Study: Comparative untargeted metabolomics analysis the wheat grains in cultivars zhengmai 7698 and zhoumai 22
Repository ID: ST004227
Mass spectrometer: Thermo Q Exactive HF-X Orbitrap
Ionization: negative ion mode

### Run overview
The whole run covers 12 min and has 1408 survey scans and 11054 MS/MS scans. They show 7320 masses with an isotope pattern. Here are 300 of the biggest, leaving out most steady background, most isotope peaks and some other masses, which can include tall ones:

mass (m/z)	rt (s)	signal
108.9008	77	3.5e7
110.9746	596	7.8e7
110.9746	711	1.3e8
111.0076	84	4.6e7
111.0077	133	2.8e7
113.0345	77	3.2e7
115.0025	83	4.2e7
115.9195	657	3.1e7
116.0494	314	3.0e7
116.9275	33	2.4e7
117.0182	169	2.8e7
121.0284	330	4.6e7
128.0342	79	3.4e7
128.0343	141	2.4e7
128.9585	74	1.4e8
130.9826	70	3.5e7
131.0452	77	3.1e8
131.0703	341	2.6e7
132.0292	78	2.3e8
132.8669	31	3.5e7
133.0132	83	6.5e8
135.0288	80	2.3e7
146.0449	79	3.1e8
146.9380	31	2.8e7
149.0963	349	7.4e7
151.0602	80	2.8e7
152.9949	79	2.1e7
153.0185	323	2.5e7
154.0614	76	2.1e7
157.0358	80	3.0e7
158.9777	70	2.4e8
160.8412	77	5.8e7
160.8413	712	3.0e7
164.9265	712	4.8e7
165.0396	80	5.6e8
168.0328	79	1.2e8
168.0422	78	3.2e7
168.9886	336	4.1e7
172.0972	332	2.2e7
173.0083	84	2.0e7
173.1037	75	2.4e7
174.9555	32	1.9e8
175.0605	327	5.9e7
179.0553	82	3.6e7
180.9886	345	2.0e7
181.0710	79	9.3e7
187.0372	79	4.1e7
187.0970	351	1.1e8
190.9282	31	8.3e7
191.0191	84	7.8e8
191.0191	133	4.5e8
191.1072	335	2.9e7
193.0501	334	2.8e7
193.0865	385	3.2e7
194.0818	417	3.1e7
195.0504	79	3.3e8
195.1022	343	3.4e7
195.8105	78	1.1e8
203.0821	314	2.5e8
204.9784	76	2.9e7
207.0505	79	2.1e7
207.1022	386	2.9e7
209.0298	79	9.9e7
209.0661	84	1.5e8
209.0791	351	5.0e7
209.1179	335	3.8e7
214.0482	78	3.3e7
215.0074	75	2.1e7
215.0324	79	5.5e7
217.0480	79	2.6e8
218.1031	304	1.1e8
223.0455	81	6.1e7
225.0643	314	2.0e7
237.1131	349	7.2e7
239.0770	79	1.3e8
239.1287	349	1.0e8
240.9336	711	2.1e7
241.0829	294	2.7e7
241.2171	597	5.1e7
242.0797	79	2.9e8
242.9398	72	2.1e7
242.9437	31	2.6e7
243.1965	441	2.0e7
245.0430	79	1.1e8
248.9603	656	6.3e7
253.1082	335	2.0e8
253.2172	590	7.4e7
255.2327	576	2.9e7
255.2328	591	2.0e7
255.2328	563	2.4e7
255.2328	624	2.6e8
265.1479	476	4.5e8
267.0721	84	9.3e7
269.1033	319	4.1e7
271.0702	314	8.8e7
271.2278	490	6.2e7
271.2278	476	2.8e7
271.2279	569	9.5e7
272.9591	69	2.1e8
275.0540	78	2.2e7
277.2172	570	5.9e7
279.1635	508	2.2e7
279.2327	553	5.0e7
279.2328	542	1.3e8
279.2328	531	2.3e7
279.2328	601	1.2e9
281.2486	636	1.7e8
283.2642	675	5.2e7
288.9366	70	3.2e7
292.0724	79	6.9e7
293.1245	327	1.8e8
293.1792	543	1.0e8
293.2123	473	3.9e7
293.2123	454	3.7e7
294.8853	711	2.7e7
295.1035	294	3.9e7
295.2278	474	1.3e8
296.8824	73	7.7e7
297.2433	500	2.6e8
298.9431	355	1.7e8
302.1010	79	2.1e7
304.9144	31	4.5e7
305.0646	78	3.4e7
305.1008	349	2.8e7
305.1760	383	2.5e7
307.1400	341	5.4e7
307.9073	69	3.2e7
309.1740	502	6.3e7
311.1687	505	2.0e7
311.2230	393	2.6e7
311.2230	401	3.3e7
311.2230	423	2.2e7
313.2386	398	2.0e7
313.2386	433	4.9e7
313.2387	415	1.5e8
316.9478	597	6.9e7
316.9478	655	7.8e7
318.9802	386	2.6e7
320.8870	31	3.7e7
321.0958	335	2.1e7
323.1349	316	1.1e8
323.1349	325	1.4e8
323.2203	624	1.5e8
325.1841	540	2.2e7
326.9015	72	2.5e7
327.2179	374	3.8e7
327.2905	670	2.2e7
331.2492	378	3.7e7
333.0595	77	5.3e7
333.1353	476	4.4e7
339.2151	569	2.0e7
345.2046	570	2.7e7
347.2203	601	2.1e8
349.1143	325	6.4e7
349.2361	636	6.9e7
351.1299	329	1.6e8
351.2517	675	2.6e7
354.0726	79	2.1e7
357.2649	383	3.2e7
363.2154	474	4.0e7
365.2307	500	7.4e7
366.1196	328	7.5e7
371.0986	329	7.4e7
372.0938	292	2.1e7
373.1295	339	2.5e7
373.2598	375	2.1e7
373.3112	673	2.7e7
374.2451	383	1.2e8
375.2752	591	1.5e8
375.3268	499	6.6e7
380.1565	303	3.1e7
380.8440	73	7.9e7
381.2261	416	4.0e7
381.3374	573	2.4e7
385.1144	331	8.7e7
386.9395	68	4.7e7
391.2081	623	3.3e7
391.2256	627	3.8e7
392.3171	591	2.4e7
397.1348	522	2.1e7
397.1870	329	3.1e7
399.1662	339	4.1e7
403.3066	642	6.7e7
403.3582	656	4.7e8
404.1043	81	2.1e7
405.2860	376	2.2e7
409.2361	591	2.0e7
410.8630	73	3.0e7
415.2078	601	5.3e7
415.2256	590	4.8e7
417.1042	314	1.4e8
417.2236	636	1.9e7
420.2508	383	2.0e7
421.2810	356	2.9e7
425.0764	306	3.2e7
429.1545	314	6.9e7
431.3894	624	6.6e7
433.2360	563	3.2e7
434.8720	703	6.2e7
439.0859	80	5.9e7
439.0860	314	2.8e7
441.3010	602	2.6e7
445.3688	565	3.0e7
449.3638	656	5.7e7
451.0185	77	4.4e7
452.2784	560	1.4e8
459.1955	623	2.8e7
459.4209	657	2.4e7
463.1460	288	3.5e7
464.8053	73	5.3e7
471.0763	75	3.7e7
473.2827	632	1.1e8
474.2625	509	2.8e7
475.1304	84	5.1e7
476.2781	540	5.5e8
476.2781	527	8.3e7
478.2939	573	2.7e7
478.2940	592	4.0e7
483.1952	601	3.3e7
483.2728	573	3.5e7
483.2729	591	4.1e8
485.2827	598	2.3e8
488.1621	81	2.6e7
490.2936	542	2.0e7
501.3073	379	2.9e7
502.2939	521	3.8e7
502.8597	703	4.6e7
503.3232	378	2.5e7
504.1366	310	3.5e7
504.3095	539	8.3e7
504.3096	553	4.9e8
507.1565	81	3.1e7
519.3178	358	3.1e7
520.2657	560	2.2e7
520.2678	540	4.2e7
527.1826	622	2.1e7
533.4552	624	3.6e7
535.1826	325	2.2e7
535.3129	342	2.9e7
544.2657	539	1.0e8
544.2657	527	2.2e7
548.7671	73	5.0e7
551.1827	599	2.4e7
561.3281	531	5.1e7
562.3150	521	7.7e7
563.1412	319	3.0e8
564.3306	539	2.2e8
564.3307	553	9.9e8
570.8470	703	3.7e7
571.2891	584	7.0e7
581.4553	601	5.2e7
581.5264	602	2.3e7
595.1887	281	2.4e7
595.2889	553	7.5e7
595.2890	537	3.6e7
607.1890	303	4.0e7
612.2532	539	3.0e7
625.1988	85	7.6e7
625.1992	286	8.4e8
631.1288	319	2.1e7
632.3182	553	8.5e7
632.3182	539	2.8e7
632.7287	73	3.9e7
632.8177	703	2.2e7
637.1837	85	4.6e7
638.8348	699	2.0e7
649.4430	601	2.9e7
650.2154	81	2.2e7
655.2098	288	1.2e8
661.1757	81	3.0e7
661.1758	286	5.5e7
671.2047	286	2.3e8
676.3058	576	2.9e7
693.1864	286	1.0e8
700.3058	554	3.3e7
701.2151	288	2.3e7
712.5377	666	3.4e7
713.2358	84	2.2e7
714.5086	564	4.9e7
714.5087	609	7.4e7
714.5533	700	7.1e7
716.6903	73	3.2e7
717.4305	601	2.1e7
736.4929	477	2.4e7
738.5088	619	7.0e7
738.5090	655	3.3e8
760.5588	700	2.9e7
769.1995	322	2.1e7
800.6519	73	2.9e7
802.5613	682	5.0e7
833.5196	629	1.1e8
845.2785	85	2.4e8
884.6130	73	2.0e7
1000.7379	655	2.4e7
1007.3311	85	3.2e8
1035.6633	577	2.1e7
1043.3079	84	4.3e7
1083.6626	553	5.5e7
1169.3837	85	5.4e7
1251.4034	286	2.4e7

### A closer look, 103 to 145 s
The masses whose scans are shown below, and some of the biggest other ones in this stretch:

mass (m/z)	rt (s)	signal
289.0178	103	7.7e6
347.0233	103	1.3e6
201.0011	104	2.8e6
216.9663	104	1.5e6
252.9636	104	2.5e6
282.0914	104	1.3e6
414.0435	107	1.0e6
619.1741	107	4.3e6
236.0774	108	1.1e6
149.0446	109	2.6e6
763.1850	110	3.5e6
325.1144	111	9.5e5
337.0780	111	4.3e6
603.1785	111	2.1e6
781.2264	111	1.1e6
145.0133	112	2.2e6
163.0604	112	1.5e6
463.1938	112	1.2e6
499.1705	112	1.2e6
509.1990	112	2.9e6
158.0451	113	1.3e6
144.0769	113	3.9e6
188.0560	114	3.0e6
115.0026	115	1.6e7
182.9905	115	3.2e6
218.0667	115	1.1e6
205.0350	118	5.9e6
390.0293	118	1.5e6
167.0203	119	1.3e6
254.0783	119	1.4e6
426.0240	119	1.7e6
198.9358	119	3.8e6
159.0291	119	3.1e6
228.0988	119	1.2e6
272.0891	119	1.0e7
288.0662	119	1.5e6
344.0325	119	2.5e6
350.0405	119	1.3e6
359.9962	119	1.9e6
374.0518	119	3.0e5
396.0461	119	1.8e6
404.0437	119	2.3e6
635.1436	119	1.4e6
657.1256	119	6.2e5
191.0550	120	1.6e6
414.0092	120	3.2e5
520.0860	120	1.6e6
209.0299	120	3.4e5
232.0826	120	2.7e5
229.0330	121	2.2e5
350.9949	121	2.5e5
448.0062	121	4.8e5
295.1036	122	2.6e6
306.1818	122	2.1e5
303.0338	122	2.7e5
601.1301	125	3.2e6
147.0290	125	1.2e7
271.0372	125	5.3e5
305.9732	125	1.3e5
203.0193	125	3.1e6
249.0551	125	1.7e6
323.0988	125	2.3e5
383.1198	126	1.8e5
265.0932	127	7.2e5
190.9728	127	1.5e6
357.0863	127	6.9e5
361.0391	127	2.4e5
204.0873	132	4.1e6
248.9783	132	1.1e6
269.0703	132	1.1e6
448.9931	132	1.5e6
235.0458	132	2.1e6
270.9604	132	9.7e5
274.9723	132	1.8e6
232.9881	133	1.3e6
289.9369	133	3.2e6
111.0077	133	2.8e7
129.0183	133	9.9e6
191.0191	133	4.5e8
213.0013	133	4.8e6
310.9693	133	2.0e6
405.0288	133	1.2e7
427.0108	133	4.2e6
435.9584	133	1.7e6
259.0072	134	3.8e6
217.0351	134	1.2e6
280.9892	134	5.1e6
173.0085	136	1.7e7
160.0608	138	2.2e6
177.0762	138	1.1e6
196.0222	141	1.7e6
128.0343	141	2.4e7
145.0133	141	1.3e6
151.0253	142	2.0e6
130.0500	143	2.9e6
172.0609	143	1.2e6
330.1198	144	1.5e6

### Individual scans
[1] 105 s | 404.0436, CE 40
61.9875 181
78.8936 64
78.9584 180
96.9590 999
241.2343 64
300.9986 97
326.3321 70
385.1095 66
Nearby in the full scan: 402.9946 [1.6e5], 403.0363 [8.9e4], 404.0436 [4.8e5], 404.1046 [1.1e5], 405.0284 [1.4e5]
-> Likely inorganic or metal-containing ion.

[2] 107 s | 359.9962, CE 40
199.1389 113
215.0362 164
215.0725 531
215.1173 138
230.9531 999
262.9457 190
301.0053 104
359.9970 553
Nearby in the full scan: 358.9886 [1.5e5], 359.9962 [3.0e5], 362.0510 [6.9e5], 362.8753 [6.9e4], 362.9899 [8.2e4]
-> Likely inorganic or metal-containing ion. A better scan would help confirm this.

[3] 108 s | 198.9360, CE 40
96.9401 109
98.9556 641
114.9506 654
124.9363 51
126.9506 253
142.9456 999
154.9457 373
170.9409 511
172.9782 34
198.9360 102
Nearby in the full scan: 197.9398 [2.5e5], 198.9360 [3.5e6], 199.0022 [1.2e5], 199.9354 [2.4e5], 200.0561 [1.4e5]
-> Likely inorganic or metal-containing ion.

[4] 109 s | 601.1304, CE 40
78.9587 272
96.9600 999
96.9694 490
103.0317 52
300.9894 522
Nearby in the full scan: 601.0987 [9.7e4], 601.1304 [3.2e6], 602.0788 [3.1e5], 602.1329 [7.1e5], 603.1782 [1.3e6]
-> Likely inorganic or metal-containing ion.

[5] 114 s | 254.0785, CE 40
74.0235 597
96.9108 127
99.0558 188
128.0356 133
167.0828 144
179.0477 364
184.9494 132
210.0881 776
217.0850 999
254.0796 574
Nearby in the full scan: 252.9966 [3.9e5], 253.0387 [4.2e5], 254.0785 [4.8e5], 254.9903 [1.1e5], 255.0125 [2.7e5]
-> Precursor loses CO2 to 210.0881.

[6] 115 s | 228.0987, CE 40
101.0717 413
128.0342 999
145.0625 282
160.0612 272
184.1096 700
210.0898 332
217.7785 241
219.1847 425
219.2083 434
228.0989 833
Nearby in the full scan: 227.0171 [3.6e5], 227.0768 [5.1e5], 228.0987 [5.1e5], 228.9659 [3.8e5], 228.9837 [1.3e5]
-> Unassigned.

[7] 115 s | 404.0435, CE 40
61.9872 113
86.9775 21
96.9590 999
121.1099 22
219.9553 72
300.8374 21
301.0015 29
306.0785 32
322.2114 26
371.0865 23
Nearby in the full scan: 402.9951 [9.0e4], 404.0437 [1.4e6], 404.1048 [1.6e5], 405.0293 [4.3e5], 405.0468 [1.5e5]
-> Likely inorganic or metal-containing ion. A better scan would help confirm this.

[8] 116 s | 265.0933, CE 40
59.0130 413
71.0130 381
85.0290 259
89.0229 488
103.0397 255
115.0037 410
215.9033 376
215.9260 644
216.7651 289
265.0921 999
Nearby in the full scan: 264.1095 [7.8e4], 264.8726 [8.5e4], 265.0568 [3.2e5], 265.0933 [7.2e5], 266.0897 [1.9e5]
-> Best ion formula, uncertain: C10H17O8-.
Fragment ions: 265.0921: C10H17O8- precursor; 115.0037: C4H3O4-; 103.0397: C4H7O3-; 89.0229: C3H5O3-; 85.0290: C4H5O2-; 71.0130: C3H3O2-; 59.0130: C2H3O2-
Ranked candidates for C10H18O8 [M-H]-: OCC1OC(OC2C(O)C2CO)C(O)C(O)C1O (10%); O=C(O)CCCOC1OC(CO)C(O)C(O)C1O (in silico) (4%); something else (86%)

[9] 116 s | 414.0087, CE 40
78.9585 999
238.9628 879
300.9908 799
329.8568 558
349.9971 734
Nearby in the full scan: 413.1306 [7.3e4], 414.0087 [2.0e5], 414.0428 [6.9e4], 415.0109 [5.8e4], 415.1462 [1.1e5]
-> Likely inorganic or metal-containing ion.

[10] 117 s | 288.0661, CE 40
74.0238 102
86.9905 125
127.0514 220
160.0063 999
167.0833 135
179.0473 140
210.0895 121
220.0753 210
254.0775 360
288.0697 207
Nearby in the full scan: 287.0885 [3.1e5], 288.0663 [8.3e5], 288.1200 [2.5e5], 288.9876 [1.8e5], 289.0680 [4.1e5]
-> Precursor loses H2S to 254.0775.

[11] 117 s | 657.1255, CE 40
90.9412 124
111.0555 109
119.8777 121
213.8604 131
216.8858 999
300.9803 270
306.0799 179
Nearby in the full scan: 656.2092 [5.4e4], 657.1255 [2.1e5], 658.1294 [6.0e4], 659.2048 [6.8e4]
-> Likely inorganic or metal-containing ion.

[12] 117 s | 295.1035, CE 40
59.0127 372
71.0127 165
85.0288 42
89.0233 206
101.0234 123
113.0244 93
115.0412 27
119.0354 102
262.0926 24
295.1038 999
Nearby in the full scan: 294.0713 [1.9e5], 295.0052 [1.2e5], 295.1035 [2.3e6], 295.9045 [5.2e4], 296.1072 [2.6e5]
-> Not annotated.

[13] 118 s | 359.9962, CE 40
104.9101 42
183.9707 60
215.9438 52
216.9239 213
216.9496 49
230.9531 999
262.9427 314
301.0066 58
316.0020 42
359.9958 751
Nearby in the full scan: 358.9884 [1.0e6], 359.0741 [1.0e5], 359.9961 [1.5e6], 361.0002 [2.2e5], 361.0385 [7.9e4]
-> Likely inorganic or metal-containing ion.

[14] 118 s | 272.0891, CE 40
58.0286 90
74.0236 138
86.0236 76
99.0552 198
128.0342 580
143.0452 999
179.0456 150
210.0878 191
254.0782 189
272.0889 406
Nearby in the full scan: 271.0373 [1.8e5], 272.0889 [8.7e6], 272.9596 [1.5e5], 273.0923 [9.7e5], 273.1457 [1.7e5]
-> Ion formula C10H14N3O6-; adduct and structure open.
Fragment ions: 272.0889: C10H14N3O6- precursor; 210.0878: C9H12N3O3- (CH2O3 lost); 179.0456: C8H7N2O3- (C2H7NO3 lost); 143.0452: C5H7N2O3-; 128.0342: C5H6NO3-; 99.0552: C4H7N2O-; 86.0236: C3H4NO2-; 74.0236: C2H4NO2-; 58.0286: C2H4NO-

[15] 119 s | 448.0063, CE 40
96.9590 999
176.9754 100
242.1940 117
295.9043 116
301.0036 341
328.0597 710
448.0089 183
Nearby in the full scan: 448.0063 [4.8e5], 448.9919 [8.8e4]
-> Likely inorganic or metal-containing ion. A better scan would help confirm this.

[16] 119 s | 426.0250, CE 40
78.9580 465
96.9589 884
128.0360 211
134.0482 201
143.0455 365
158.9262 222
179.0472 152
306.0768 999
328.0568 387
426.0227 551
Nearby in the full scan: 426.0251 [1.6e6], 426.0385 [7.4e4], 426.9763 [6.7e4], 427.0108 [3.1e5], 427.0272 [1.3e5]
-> Unassigned.

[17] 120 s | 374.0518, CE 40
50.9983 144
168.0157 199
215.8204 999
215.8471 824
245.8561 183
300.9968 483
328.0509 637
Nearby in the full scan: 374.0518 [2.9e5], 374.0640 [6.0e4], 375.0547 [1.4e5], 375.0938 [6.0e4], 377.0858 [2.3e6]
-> Likely inorganic or metal-containing ion. A better scan would help confirm this.

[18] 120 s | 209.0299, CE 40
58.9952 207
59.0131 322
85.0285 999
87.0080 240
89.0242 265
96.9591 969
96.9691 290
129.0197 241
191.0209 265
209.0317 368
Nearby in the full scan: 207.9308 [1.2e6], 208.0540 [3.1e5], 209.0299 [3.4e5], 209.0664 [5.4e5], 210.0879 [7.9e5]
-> Best ion formula, uncertain: C6H9O8-. The spectrum may be mixed.

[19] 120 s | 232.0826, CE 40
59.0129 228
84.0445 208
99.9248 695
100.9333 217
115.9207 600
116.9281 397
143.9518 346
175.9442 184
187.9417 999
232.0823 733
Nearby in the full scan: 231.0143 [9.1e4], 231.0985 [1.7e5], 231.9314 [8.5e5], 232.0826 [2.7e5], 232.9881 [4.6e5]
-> Likely inorganic or metal-containing ion. The spectrum may be mixed.

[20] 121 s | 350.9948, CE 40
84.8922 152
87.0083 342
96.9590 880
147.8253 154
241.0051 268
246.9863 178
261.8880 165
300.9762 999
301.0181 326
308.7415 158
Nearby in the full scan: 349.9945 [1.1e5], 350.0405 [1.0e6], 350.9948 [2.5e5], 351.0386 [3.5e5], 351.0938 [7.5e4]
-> Likely inorganic or metal-containing ion. The spectrum may be mixed.

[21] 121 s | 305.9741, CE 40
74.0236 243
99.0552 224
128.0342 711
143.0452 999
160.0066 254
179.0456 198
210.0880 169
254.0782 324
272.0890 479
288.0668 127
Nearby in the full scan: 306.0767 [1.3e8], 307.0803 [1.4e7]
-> No annotation. The spectrum may be mixed.

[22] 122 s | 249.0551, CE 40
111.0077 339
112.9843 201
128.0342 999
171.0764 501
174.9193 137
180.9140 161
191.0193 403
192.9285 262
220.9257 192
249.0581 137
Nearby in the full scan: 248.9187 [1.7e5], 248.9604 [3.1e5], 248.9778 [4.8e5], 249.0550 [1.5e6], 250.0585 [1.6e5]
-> Ion C8H13N2O5S-, likely [M-H]- of C8H14N2O5S; structure open.
Fragment ions: 171.0764: C7H11N2O3- (CH2O2S lost); 128.0342: C5H6NO3-; 111.0077: C5H3O3-
Ranked candidates for C8H14N2O5S [M-H]-: gamma-Glutamylcysteine, NC(CCC(=O)NC(CS)C(=O)O)C(=O)O (24%); something else (76%)

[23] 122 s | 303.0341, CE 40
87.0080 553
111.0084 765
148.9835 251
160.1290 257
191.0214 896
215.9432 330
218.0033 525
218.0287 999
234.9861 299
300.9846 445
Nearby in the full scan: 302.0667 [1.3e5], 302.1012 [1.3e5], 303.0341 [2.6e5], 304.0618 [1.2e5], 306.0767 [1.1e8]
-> No confident match or formula.

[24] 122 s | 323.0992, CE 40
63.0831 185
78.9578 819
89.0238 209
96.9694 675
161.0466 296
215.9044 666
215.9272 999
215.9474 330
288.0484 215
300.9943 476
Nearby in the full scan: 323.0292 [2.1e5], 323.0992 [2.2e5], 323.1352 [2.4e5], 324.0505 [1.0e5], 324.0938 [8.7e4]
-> Best ion formula, uncertain: C12H19O10-. A better scan would help confirm this. Some main peaks are unassigned, so the spectrum may be mixed. The spectrum may be mixed.

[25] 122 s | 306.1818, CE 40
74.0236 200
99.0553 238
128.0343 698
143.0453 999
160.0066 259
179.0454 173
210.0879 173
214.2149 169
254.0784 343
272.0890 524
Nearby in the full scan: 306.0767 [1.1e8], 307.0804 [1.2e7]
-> Unassigned. The spectrum may be mixed.

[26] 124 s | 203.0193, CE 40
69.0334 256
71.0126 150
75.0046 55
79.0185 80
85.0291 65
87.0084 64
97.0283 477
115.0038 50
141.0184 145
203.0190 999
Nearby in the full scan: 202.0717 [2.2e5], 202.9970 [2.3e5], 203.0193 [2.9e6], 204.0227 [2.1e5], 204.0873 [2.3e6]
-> Ion formula C7H7O7-; adduct and structure open.
Fragment ions: 203.0190: C7H7O7- precursor; 141.0184: C6H5O4- (CH2O3 lost); 115.0038: C4H3O4- (C3H4O3 lost); 97.0283: C5H5O2-; 87.0084: C3H3O3-; 85.0291: C4H5O2-; 79.0185: C5H3O-; 71.0126: C3H3O2-; 69.0334: C4H5O-

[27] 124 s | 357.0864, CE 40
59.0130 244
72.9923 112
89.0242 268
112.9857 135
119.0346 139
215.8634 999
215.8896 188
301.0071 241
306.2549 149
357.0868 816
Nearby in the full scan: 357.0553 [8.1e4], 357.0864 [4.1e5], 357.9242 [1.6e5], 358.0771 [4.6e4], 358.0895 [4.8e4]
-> No confident match or formula.

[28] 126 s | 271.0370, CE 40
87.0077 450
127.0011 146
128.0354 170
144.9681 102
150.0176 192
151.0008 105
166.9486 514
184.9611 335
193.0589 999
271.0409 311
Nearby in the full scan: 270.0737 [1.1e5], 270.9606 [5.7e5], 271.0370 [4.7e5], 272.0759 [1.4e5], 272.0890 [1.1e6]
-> Comes out with scan 22, and the two masses fit one molecule, C8H14N2O5S, as [M-H]- there and [M+Na-2H]- here. So this ion is probably C8H12N2NaO5S-.
Fragment ions: 193.0589: C7H10N2NaO3- (CH2O2S lost); 151.0008: C5H4NaO4-; 150.0176: C7H4NO3-; 128.0354: C5H6NO3-; 127.0011: C3H4NaO4-; 87.0077: C3H3O3-

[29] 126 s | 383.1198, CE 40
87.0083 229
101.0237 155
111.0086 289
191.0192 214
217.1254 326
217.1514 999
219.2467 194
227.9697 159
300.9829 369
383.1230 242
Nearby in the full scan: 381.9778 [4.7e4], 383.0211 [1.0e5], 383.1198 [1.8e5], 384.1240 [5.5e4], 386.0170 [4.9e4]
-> Best ion formula, uncertain: C14H23O12-. This ion alone may not settle the call. Some main peaks are unassigned, so the spectrum may be mixed.

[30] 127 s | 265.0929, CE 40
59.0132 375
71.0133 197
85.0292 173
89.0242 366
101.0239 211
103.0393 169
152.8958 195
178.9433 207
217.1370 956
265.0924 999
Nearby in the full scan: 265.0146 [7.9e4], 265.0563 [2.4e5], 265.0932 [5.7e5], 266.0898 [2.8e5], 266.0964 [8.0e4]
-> Ion C10H17O8-, likely [M-H]- of C10H18O8; structure open.

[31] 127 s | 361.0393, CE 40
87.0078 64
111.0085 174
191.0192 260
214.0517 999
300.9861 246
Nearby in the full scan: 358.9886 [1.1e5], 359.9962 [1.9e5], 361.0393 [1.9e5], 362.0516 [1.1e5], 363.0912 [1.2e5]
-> No annotation.

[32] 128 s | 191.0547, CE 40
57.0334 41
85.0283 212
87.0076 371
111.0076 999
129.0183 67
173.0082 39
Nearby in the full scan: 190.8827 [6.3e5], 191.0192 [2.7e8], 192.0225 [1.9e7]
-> Not annotated. The spectrum may be mixed.

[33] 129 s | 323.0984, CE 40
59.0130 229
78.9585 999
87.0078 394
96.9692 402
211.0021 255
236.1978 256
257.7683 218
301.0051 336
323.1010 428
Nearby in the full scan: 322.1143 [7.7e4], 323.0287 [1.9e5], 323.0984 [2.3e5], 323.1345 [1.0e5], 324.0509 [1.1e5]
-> Best ion formula, uncertain: C12H19O10-. A better scan would help confirm this. Some main peaks are unassigned, so the spectrum may be mixed. The spectrum may be mixed.

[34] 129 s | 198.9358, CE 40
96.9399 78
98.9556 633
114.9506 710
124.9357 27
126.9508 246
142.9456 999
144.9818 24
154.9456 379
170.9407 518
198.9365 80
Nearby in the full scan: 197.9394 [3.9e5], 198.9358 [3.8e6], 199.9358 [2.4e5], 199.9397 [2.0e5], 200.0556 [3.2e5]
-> Likely inorganic or metal-containing ion.

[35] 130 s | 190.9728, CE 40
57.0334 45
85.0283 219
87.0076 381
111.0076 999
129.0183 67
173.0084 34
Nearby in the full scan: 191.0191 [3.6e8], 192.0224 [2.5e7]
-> Not annotated. The spectrum may be mixed.

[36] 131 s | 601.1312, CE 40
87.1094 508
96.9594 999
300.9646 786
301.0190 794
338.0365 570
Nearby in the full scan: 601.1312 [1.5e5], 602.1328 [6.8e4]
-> Likely inorganic or metal-containing ion. A better scan would help confirm this.

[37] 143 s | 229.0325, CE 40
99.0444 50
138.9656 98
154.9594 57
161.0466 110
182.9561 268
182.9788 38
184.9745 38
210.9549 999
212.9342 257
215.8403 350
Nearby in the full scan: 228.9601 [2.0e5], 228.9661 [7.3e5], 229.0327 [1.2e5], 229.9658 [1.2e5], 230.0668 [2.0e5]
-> Likely inorganic or metal-containing ion. The spectrum may be mixed.

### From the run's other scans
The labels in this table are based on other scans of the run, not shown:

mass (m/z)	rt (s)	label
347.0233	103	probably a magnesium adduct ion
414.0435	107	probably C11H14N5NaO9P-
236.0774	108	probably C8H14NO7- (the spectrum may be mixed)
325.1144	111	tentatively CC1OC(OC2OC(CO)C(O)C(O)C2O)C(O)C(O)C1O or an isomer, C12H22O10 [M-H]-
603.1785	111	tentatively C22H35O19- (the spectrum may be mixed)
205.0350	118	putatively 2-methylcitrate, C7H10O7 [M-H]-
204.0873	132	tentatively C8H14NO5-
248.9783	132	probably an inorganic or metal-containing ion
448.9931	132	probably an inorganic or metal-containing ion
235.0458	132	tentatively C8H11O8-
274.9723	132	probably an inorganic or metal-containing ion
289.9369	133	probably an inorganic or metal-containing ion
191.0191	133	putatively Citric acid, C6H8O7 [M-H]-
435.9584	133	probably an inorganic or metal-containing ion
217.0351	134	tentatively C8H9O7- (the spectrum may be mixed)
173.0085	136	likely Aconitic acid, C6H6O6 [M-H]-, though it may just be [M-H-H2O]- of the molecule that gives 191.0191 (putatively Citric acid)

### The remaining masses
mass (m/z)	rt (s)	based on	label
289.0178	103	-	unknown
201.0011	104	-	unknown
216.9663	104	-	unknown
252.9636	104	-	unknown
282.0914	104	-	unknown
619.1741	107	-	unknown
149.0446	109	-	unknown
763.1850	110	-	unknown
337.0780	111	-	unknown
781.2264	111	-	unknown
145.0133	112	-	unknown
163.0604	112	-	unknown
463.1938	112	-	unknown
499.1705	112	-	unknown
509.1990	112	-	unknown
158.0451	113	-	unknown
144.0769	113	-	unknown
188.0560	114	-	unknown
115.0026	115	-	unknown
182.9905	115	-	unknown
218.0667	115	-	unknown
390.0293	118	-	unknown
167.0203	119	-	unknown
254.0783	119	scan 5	unknown
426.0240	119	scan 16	unknown
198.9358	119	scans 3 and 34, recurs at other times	probably an inorganic or metal-containing ion (perhaps background, or a peak's tail)
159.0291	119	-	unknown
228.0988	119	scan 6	unknown
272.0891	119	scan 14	C10H14N3O6-
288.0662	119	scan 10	unknown
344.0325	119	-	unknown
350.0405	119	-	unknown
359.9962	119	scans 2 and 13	probably an inorganic or metal-containing ion
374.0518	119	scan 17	probably an inorganic or metal-containing ion
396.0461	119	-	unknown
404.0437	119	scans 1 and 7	probably an inorganic or metal-containing ion
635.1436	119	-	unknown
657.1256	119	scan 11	probably an inorganic or metal-containing ion
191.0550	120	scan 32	unknown
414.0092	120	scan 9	probably an inorganic or metal-containing ion
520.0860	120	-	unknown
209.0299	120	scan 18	tentatively C6H9O8- (the spectrum may be mixed)
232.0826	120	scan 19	probably an inorganic or metal-containing ion
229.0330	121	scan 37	probably an inorganic or metal-containing ion
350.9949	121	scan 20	probably an inorganic or metal-containing ion
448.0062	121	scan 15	probably an inorganic or metal-containing ion
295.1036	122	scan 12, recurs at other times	unknown (perhaps background, or a peak's tail)
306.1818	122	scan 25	unknown
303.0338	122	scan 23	unknown
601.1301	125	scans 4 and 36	probably an inorganic or metal-containing ion
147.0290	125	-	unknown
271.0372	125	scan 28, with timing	probably [M+Na-2H]- of the molecule that gives 249.0551 (C8H14N2O5S)
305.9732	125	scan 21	unknown
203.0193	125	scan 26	C7H7O7-
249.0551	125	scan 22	probably C8H14N2O5S [M-H]-
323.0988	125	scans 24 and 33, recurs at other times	tentatively C12H19O10- (the spectrum may be mixed) (perhaps background, or a peak's tail)
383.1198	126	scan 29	tentatively C14H23O12- (the spectrum may be mixed)
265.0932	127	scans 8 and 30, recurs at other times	probably C10H18O8 [M-H]- (perhaps background, or a peak's tail)
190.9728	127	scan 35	unknown
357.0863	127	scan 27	unknown
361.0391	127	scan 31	unknown
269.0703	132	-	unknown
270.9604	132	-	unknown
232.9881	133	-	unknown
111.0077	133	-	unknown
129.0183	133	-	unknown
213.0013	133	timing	probably [M+Na-2H]- of the molecule that gives 191.0191 (putatively Citric acid)
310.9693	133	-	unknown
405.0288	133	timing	probably [2M+Na-2H]- of the molecule that gives 191.0191 (putatively Citric acid)
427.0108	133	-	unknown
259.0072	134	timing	probably [M-H+HCOONa]- of the molecule that gives 191.0191 (putatively Citric acid)
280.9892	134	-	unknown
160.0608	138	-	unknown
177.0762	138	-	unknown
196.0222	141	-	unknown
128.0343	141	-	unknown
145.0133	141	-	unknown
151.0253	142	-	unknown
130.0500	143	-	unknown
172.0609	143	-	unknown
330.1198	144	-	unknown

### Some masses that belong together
- At 125 s, 2 masses probably come from one molecule, C8H14N2O5S: 249.0551 [M-H]- and 271.0372 [M+Na-2H]-.
- At 133 s, 4 masses probably come from one molecule, putatively Citric acid (C6H8O7): 191.0191 [M-H]-, 213.0013 [M+Na-2H]-, 259.0072 [M-H+HCOONa]- and 405.0288 [2M+Na-2H]-.